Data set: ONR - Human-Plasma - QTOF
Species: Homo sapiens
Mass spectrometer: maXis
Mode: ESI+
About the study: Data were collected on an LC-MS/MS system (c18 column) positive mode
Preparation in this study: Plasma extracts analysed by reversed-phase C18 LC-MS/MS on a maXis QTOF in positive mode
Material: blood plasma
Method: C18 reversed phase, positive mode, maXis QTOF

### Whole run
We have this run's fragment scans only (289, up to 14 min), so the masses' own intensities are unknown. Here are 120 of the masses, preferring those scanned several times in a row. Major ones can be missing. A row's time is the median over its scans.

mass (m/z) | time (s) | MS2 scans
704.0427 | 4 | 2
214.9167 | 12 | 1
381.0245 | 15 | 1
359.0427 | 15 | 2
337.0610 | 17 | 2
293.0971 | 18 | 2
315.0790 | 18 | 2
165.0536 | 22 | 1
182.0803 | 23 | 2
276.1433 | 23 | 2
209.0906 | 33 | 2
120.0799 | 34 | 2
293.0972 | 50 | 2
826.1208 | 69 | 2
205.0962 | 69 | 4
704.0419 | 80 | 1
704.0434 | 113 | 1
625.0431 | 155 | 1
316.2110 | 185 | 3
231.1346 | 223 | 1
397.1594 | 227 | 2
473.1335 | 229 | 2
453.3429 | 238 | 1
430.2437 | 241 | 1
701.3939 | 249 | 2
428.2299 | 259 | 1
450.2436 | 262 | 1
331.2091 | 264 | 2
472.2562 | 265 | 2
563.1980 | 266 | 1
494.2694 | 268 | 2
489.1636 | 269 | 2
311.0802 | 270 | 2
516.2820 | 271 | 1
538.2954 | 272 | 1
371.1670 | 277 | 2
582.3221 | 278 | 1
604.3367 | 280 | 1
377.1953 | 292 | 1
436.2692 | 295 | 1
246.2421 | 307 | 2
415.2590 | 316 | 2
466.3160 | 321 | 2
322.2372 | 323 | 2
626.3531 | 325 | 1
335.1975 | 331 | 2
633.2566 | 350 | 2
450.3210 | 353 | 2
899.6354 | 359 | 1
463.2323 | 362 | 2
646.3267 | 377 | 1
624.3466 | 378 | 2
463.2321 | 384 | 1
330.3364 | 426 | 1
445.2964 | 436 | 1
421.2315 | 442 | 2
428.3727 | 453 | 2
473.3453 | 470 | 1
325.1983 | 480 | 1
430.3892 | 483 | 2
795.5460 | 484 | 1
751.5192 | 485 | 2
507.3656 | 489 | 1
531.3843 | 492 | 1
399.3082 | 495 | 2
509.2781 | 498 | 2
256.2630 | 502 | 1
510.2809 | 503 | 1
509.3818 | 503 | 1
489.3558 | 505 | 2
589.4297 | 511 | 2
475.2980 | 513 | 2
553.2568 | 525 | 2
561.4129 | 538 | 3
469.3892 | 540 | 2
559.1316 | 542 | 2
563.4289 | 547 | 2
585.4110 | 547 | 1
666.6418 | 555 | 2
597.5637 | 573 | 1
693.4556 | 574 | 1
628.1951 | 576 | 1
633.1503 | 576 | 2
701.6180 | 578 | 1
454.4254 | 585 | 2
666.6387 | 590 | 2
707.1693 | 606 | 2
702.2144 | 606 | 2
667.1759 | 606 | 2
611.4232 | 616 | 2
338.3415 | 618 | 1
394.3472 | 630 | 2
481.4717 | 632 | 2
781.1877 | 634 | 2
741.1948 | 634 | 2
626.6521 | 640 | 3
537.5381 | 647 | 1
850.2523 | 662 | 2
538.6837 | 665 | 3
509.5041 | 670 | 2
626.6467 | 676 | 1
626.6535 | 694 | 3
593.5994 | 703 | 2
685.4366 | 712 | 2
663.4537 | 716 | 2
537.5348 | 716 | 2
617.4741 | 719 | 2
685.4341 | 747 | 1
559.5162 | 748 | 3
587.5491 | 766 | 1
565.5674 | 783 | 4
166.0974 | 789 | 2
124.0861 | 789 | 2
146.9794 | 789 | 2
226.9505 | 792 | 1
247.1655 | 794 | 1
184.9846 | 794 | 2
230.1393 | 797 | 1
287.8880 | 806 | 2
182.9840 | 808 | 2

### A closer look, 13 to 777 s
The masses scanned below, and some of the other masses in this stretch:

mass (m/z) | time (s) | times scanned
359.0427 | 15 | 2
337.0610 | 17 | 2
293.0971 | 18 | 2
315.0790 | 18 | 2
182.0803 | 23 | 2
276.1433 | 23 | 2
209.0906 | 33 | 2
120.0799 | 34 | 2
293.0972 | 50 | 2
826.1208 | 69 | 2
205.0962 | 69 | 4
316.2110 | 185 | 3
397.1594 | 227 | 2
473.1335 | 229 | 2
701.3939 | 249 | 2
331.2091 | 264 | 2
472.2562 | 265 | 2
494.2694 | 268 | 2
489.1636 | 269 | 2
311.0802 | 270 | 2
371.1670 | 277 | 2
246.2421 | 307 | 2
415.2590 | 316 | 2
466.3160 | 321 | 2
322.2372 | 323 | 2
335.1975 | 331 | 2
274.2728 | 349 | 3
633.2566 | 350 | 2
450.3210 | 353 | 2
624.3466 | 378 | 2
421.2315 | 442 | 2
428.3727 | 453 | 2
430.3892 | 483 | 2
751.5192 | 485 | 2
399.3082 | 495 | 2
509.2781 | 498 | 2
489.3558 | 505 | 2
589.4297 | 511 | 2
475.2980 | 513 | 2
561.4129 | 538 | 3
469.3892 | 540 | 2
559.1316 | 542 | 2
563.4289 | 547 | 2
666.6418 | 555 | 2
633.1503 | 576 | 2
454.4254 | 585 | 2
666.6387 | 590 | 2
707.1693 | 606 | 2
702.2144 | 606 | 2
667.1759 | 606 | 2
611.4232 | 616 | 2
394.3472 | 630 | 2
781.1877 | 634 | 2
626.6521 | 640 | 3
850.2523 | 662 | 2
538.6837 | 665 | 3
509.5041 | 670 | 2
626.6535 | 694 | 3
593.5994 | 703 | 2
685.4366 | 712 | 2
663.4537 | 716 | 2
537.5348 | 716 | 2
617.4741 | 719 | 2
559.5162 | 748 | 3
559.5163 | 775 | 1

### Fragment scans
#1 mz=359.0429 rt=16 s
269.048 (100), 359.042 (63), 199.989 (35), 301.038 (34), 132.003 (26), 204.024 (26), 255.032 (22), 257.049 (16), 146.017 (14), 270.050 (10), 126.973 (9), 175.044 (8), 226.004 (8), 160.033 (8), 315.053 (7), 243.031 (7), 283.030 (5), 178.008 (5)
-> Tentatively Uric acid, O=c1[nH]c(=O)c2[nH]c(O)nc2[nH]1 (C5H4N4O3, [2M+Na]+). Another ion of the same compound would help confirm this. Estimated probability 0.61.
Peaks:
- m/z 269.048 C8H6N8NaO2+ loss of C2H2O4
- m/z 301.038 C8H6N8NaO4+ loss of C2H2O2
- m/z 315.053 C9H8N8NaO4+ loss of CO2
- m/z 359.042 precursor

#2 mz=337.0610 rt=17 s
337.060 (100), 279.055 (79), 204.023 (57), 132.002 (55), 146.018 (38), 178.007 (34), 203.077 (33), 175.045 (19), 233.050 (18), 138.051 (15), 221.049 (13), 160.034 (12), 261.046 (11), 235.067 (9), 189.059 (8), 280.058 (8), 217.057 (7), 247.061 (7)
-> Elutes with scan 1, and the two masses fit one molecule, C5H4N4O3, as [2M+Na]+ there and [2M+H]+ here. Without that clue: Tentative formulas, best first: C9H13N4O10+, score 0.15.

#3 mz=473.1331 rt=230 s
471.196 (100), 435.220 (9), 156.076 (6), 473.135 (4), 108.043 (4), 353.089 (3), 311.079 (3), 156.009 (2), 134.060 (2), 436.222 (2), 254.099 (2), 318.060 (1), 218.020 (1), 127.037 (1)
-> C18H25N4O9S+; most likely C18H24N4O9S as [M+H]+. No structure assigned. Much of the strong signal is not assigned to this ion.

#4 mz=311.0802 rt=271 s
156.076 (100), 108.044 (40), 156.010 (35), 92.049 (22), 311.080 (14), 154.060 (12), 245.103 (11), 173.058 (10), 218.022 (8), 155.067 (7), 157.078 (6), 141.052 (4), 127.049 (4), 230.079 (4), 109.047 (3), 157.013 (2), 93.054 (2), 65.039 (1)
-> [M+H]+ of C12H14N4O4S, probably Sulfadimethoxine, COc1cc(NS(=O)(=O)c2ccc(N)cc2)nc(OC)n1. Estimated probability 0.79. Class: Benzene and substituted derivatives.
Peaks:
- m/z 92.049 C6H6N+
- m/z 108.044 C6H6NO+
- m/z 127.049 C5H7N2O2+ loss of C7H8N2O2S
- m/z 154.060 C6H8N3O2+ loss of C6H7NO2S
- m/z 156.010 C6H6NO2S+ loss of C6H9N3O2
- m/z 156.076 C6H10N3O2+ loss of C6H5NO2S
- m/z 218.022 C6H8N3O4S+ loss of C6H7N
- m/z 245.103 C12H13N4O2+ loss of H2O2S
- m/z 311.080 precursor
Structure candidates for C12H14N4O4S [M+H]+, most likely first:
- Sulfadimethoxine, COc1cc(NS(=O)(=O)c2ccc(N)cc2)nc(OC)n1, p=0.79
- sulphamoprine, COc1cc(OC)nc(NS(=O)(=O)c2ccc(N)cc2)n1, p=0.09
- Sulfadoxine, COc1ncnc(NS(=O)(=O)c2ccc(N)cc2)c1OC, p=0.05
- something else, p=0.07

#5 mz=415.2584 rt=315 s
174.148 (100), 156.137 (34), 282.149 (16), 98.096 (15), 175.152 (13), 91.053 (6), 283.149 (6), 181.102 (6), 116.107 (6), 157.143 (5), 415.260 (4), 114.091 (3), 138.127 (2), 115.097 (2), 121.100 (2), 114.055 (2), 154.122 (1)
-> By mass alone: 116.107 C6H14NO+, 98.096 C6H12N+.

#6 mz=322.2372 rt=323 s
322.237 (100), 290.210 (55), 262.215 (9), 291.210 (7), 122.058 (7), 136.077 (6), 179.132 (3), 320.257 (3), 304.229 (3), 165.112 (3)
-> [M+H]+ of C19H31NO3; a weak lead is methyl 12-(5-hydroxy-6-methyl-2-pyridinyl)dodecanoate, COC(=O)CCCCCCCCCCCc1ccc(O)c(C)n1 or something close to it. Estimated probability 0.50.
Peaks:
- m/z 122.058 C7H8NO+
- m/z 262.215 C17H28NO+ loss of C2H4O2
- m/z 290.210 C18H28NO2+ loss of CH4O
- m/z 322.237 precursor
Structure candidates for C19H31NO3 [M+H]+, most likely first:
- methyl 12-(5-hydroxy-6-methyl-2-pyridinyl)dodecanoate, COC(=O)CCCCCCCCCCCc1ccc(O)c(C)n1, p=0.27
- something else, p=0.73

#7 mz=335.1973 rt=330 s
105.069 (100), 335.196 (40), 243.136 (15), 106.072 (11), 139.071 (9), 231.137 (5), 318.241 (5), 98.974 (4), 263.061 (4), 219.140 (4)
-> Tentative formulas, best first: C18H27N2O4+, score 0.09. By mass alone: 105.069 C8H9+.

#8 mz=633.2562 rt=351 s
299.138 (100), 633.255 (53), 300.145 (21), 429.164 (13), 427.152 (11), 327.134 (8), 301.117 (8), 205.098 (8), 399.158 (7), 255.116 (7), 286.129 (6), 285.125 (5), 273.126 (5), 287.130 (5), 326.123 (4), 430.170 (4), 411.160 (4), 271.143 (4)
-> Ion formula probably C33H37N4O9+. Estimated probability 0.66.
Peaks:
- m/z 299.138 C17H19N2O3+
- m/z 300.145 C17H20N2O3+•
- m/z 301.117 C16H17N2O4+
- m/z 326.123 C15H20NO7+
- m/z 399.158 C26H23O4+
- m/z 427.152 C27H23O5+
- m/z 429.164 C22H25N2O7+
- m/z 633.255 precursor

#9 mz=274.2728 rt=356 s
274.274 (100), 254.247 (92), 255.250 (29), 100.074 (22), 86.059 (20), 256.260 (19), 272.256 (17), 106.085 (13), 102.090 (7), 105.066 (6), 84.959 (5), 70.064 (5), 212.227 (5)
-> Ion formula C16H36NO2+; adduct and structure open.

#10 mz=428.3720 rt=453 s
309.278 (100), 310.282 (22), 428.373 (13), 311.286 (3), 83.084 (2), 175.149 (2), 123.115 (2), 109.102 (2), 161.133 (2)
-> [M]+ of C25H50NO4; a weak lead is CCCCCCCCC=CCCCCCCCC(=O)OCC[N+](C)(CCO)CCO or something close to it. Estimated probability 0.59.
Peaks:
- m/z 309.278 C20H37O2+ loss of C5H13NO2
- m/z 428.373 precursor

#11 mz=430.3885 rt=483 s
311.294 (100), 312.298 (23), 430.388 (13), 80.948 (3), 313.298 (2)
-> [M]+ of C25H52NO4; a weak lead is bis(2-hydroxyethyl)-methyl-(2-octadecanoyloxyethyl)azanium, CCCCCCCCCCCCCCCCCC(=O)OCC[N+](C)(CCO)CCO or something close to it. Estimated probability 0.62.
Peaks:
- m/z 311.294 C20H39O2+ loss of C5H13NO2
- m/z 430.388 precursor

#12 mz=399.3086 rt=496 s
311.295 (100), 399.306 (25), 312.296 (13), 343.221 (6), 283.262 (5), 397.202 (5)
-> Tentative formulas, best first: C23H43O5+, score 0.34.

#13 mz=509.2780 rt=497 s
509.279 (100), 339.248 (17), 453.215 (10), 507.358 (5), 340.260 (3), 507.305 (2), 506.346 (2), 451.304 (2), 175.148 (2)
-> Ion formula probably C29H43NaO4P+. Another ion of the same compound would help confirm this.

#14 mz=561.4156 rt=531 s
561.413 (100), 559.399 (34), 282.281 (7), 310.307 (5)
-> Ion formula probably C34H57O6+. A better scan would help confirm this.

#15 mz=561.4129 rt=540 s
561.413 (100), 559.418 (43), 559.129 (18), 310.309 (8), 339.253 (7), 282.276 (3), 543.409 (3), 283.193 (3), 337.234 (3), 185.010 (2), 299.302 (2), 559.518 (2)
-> Ion formula probably C34H57O6+. A better scan would help confirm this.

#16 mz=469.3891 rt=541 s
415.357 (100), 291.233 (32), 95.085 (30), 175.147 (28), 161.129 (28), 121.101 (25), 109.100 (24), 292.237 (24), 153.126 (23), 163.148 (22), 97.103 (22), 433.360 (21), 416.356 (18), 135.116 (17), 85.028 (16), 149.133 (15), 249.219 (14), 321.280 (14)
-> Ion formula probably C28H53O5+. A better scan would help confirm this. Estimated probability 0.79.
Peaks:
- m/z 85.028 C4H5O2+
- m/z 95.085 C7H11+
- m/z 109.100 C8H13+
- m/z 121.101 C9H13+
- m/z 135.116 C10H15+
- m/z 153.126 C10H17O+
- m/z 163.148 C12H19+
- m/z 175.147 C13H19+
- m/z 249.219 C17H29O+
- m/z 292.237 C19H32O2+•
- m/z 415.357 C28H47O2+ loss of 3 H2O
Structure candidates for C28H52O5 [M+H]+, most likely first:
- CC(CCCC(C)(O)CCCC(C)C(=O)O)CCCC1(C)CCC2CC(O)C(C)C(C)C2O1, p=0.10
- something else, p=0.90

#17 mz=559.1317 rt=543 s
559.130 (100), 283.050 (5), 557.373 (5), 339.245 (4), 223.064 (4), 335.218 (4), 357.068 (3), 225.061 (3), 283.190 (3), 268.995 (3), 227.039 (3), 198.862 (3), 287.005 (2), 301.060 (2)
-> Reads as siloxane background ion. A better scan would help confirm this. Estimated probability 0.93.

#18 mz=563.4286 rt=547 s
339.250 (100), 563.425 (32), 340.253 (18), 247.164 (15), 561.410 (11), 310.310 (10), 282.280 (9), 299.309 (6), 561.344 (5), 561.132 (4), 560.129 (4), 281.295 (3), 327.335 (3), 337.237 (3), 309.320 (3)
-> C32H60NaO6+; most likely C32H60O6 as [M+Na]+. No structure assigned. A better scan would help confirm this. Estimated probability 0.72.
Peaks:
- m/z 247.164 C14H24NaO2+
- m/z 563.425 precursor

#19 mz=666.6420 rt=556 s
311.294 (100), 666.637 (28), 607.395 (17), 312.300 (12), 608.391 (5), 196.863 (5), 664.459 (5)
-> Tentative formulas, best first: C42H84NO4+, score 0.28.

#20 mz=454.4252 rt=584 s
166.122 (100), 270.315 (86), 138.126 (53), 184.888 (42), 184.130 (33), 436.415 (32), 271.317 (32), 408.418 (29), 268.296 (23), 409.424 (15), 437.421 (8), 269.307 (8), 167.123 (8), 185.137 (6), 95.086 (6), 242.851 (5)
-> [M+H]+ of C28H55NO3; a weak lead is 10-(octadecylamino)-10-oxodecanoic acid, CCCCCCCCCCCCCCCCCCNC(=O)CCCCCCCCC(=O)O or something close to it. Estimated probability 0.67. Class: Fatty Acyls.
Peaks:
- m/z 138.126 C9H16N+
- m/z 166.122 C10H16NO+
- m/z 270.315 C18H40N+ loss of C10H16O3
- m/z 408.418 C27H54NO+ loss of CH2O2
- m/z 436.415 C28H54NO2+ loss of H2O

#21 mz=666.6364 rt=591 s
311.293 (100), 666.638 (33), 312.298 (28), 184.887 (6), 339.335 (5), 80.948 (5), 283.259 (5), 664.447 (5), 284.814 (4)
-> Tentative formulas, best first: C42H84NO4+, score 0.62. Assuming C42H84NO4+: fragment formulas: 311.293 C20H39O2+, 283.259 C18H35O2+.

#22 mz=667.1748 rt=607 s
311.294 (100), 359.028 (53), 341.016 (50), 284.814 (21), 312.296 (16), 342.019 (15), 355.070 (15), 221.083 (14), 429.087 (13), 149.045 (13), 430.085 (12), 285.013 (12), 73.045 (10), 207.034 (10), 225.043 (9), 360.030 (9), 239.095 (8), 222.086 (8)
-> Reads as siloxane background ion. Estimated probability 0.95.

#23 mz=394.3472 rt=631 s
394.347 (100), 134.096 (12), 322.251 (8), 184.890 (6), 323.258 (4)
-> Tentatively DODPA, CC(C)(C)CC(C)(C)c1ccc(Nc2ccc(C(C)(C)CC(C)(C)C)cc2)cc1 (C28H43N, [M+H]+). Estimated probability 0.55. Class: Benzene and substituted derivatives.
Peaks:
- m/z 134.096 C9H12N+
- m/z 322.251 C23H32N+ loss of C5H12
- m/z 323.258 C23H33N+•
- m/z 394.347 precursor
Structure candidates for C28H43N [M+H]+, most likely first:
- DODPA, CC(C)(C)CC(C)(C)c1ccc(Nc2ccc(C(C)(C)CC(C)(C)C)cc2)cc1, p=0.55
- CCCCCC(C)(C)c1ccc(Nc2ccc(C(C)(C)CCCCC)cc2)cc1, p=0.07
- CCC(C)(C)C(C)(C)c1ccc(Nc2ccc(C(C)(C)C(C)(C)CC)cc2)cc1, p=0.03
- something else, p=0.35

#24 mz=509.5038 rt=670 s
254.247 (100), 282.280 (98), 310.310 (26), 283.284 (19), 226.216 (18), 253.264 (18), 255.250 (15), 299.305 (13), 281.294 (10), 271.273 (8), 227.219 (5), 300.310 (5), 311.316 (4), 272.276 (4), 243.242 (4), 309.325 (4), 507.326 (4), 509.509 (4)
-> [M+H]+ of C32H64N2O2; a weak lead is N-[2-(tetradecanoylamino)ethyl]hexadecanamide, CCCCCCCCCCCCCCCC(=O)NCCNC(=O)CCCCCCCCCCCCC or something close to it. Estimated probability 0.50. Class: Fatty Acyls.
Peaks:
- m/z 226.216 C14H28NO+
- m/z 253.264 C16H33N2+
- m/z 254.247 C16H32NO+
- m/z 271.273 C16H35N2O+
- m/z 281.294 C18H37N2+
- m/z 299.305 C18H39N2O+
- m/z 310.310 C20H40NO+ loss of C12H25NO

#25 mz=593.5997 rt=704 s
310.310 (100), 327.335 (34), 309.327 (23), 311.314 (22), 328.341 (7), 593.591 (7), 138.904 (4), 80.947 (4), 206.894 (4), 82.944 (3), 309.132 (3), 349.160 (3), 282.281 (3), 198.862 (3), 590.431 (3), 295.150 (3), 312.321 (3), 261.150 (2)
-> [M+H]+ of C38H76N2O2; probably CCCCCCCCCCCCCCCCCC(=O)NCCNC(=O)CCCCCCCCCCCCCCCCC or a near isomer. Estimated probability 0.74. Class: Fatty Acyls.
Peaks:
- m/z 309.327 C20H41N2+
- m/z 310.310 C20H40NO+
- m/z 327.335 C20H43N2O+
- m/z 593.591 precursor

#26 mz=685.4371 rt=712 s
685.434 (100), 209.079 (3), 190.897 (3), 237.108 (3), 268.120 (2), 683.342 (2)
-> Ion formula C42H63NaO4P+; adduct and structure open. Another ion of the same compound would help confirm this.

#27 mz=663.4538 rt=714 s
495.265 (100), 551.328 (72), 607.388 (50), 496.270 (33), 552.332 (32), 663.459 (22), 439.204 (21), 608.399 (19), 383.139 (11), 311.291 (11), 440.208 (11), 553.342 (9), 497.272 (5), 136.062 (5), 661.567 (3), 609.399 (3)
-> Putatively Tris(2,4-di-tert-butylphenyl)phosphate (C42H63O4P, [M+H]+): CC(C)(C)c1ccc(OP(=O)(Oc2ccc(C(C)(C)C)cc2C(C)(C)C)Oc2ccc(C(C)(C)C)cc2C(C)(C)C)c(C(C)(C)C)c1 A positional isomer or stereoisomer could give the same spectrum.
Peaks:
- m/z 383.139 C22H24O4P+
- m/z 439.204 C26H32O4P+
- m/z 440.208 C26H33O4P+•
- m/z 495.265 C30H40O4P+ loss of C12H24
- m/z 551.328 C34H48O4P+ loss of C8H16
- m/z 607.388 C38H56O4P+ loss of C4H8
- m/z 608.399 C38H57O4P+•
- m/z 609.399 C38H58O4P+ loss of C4H6

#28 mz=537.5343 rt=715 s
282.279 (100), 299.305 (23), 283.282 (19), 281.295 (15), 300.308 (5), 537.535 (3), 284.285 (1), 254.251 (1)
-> [M+H]+ of C34H68N2O2; a weak lead is N-[2-(hexadecanoylamino)ethyl]hexadecanamide, CCCCCCCCCCCCCCCC(=O)NCCNC(=O)CCCCCCCCCCCCCCC or something close to it. Estimated probability 0.68. Class: Fatty Acyls.
Peaks:
- m/z 281.295 C18H37N2+
- m/z 282.279 C18H36NO+
- m/z 299.305 C18H39N2O+
- m/z 537.535 precursor

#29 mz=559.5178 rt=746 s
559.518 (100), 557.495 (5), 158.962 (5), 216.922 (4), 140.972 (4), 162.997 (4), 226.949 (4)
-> Reads as inorganic or metal-containing ion. A better scan would help confirm this. Estimated probability 0.78.

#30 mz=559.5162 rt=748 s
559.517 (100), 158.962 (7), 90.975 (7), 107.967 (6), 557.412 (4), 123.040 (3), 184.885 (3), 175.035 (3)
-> Reads as inorganic or metal-containing ion. A better scan would help confirm this. Estimated probability 0.78.

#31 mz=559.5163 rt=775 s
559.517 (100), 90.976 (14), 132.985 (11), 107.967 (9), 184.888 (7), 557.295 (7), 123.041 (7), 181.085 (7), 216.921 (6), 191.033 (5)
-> Reads as inorganic or metal-containing ion. A better scan would help confirm this. Estimated probability 0.76.

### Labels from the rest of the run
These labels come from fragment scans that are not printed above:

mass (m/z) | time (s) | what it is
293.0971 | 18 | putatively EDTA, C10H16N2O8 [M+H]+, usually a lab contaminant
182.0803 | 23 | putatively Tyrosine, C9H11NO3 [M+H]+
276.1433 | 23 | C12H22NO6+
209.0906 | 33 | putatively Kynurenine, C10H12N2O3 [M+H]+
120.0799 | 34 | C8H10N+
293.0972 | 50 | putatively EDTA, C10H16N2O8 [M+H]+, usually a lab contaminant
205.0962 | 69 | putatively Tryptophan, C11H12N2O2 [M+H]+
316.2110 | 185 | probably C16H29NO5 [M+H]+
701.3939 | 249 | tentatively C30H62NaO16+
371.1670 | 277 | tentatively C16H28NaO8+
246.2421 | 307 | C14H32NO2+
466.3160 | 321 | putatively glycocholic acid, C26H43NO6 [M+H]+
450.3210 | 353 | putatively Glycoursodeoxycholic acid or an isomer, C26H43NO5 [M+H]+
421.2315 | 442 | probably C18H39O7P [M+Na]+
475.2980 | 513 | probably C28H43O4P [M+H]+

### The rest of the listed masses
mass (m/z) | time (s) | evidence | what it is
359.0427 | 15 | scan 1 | tentatively Uric acid, C5H4N4O3 [2M+Na]+
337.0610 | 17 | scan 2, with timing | probably [M+2Na-H]+ of the molecule that gives 293.0971 (putatively EDTA), usually a lab contaminant
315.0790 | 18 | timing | probably [M+Na]+ of the molecule that gives 293.0971 (putatively EDTA), usually a lab contaminant
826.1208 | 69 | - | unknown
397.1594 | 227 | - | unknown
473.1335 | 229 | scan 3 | probably C18H24N4O9S [M+H]+ (the spectrum may be mixed)
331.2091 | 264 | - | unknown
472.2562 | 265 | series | likely a PEG-type polymer or detergent, one of a series 44.026 Da apart in neutral mass
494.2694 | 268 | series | likely a PEG-type polymer or detergent, one of a series 44.026 Da apart in neutral mass
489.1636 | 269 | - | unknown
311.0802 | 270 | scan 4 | likely Sulfadimethoxine, C12H14N4O4S [M+H]+, often an added standard
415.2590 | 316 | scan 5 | unknown
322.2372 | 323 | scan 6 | tentatively methyl 12-(5-hydroxy-6-methyl-2-pyridinyl)dodecanoate or an isomer, C19H31NO3 [M+H]+
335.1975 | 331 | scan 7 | unknown
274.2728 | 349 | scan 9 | probably C16H36NO2+
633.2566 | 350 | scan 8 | tentatively C33H37N4O9+
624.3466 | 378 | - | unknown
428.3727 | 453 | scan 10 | tentatively CCCCCCCCC=CCCCCCCCC(=O)OCC[N+](C)(CCO)CCO or an isomer, C25H50NO4 [M]+, usually a lab contaminant
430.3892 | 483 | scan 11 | tentatively bis(2-hydroxyethyl)-methyl-(2-octadecanoyloxyethyl)azanium or an isomer, C25H52NO4 [M]+, usually a lab contaminant
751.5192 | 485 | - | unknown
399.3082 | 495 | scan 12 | unknown
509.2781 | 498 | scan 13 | tentatively C29H43NaO4P+
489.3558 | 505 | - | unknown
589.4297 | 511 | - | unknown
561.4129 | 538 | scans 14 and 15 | tentatively C34H57O6+
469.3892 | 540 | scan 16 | tentatively C28H53O5+
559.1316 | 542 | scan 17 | probably a siloxane background ion
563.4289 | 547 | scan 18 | probably C32H60O6 [M+Na]+
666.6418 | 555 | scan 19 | unknown
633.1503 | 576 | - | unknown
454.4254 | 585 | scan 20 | tentatively 10-(octadecylamino)-10-oxodecanoic acid or an isomer, C28H55NO3 [M+H]+, usually a lab contaminant
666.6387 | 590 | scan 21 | unknown
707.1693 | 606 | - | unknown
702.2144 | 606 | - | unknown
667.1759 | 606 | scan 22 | probably a siloxane background ion
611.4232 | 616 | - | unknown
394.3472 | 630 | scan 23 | tentatively DODPA, C28H43N [M+H]+, usually a lab contaminant
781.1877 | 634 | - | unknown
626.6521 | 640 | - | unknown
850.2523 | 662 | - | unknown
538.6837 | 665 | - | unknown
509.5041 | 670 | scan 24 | tentatively N-[2-(tetradecanoylamino)ethyl]hexadecanamide or an isomer, C32H64N2O2 [M+H]+, usually a lab contaminant
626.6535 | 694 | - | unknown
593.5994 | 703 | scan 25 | likely CCCCCCCCCCCCCCCCCC(=O)NCCNC(=O)CCCCCCCCCCCCCCCCC or an isomer, C38H76N2O2 [M+H]+, usually a lab contaminant
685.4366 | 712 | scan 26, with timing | probably [M+Na]+ of the molecule that gives 663.4537 (putatively Tris(2,4-di-tert-butylphenyl)phosphate), usually a lab contaminant
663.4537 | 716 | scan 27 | putatively Tris(2,4-di-tert-butylphenyl)phosphate, C42H63O4P [M+H]+, usually a lab contaminant
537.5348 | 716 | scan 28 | tentatively N-[2-(hexadecanoylamino)ethyl]hexadecanamide or an isomer, C34H68N2O2 [M+H]+, usually a lab contaminant
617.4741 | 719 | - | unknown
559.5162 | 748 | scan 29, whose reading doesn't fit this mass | unknown
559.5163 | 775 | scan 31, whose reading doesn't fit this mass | unknown

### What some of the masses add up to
- At 18 s, 3 masses probably come from one molecule, putatively EDTA (C10H16N2O8), usually a lab contaminant: 293.0971 [M+H]+, 315.0790 [M+Na]+ and 337.0610 [M+2Na-H]+.
- At 716 s, 2 masses probably come from one molecule, putatively Tris(2,4-di-tert-butylphenyl)phosphate (C42H63O4P), usually a lab contaminant: 663.4537 [M+H]+ and 685.4366 [M+Na]+.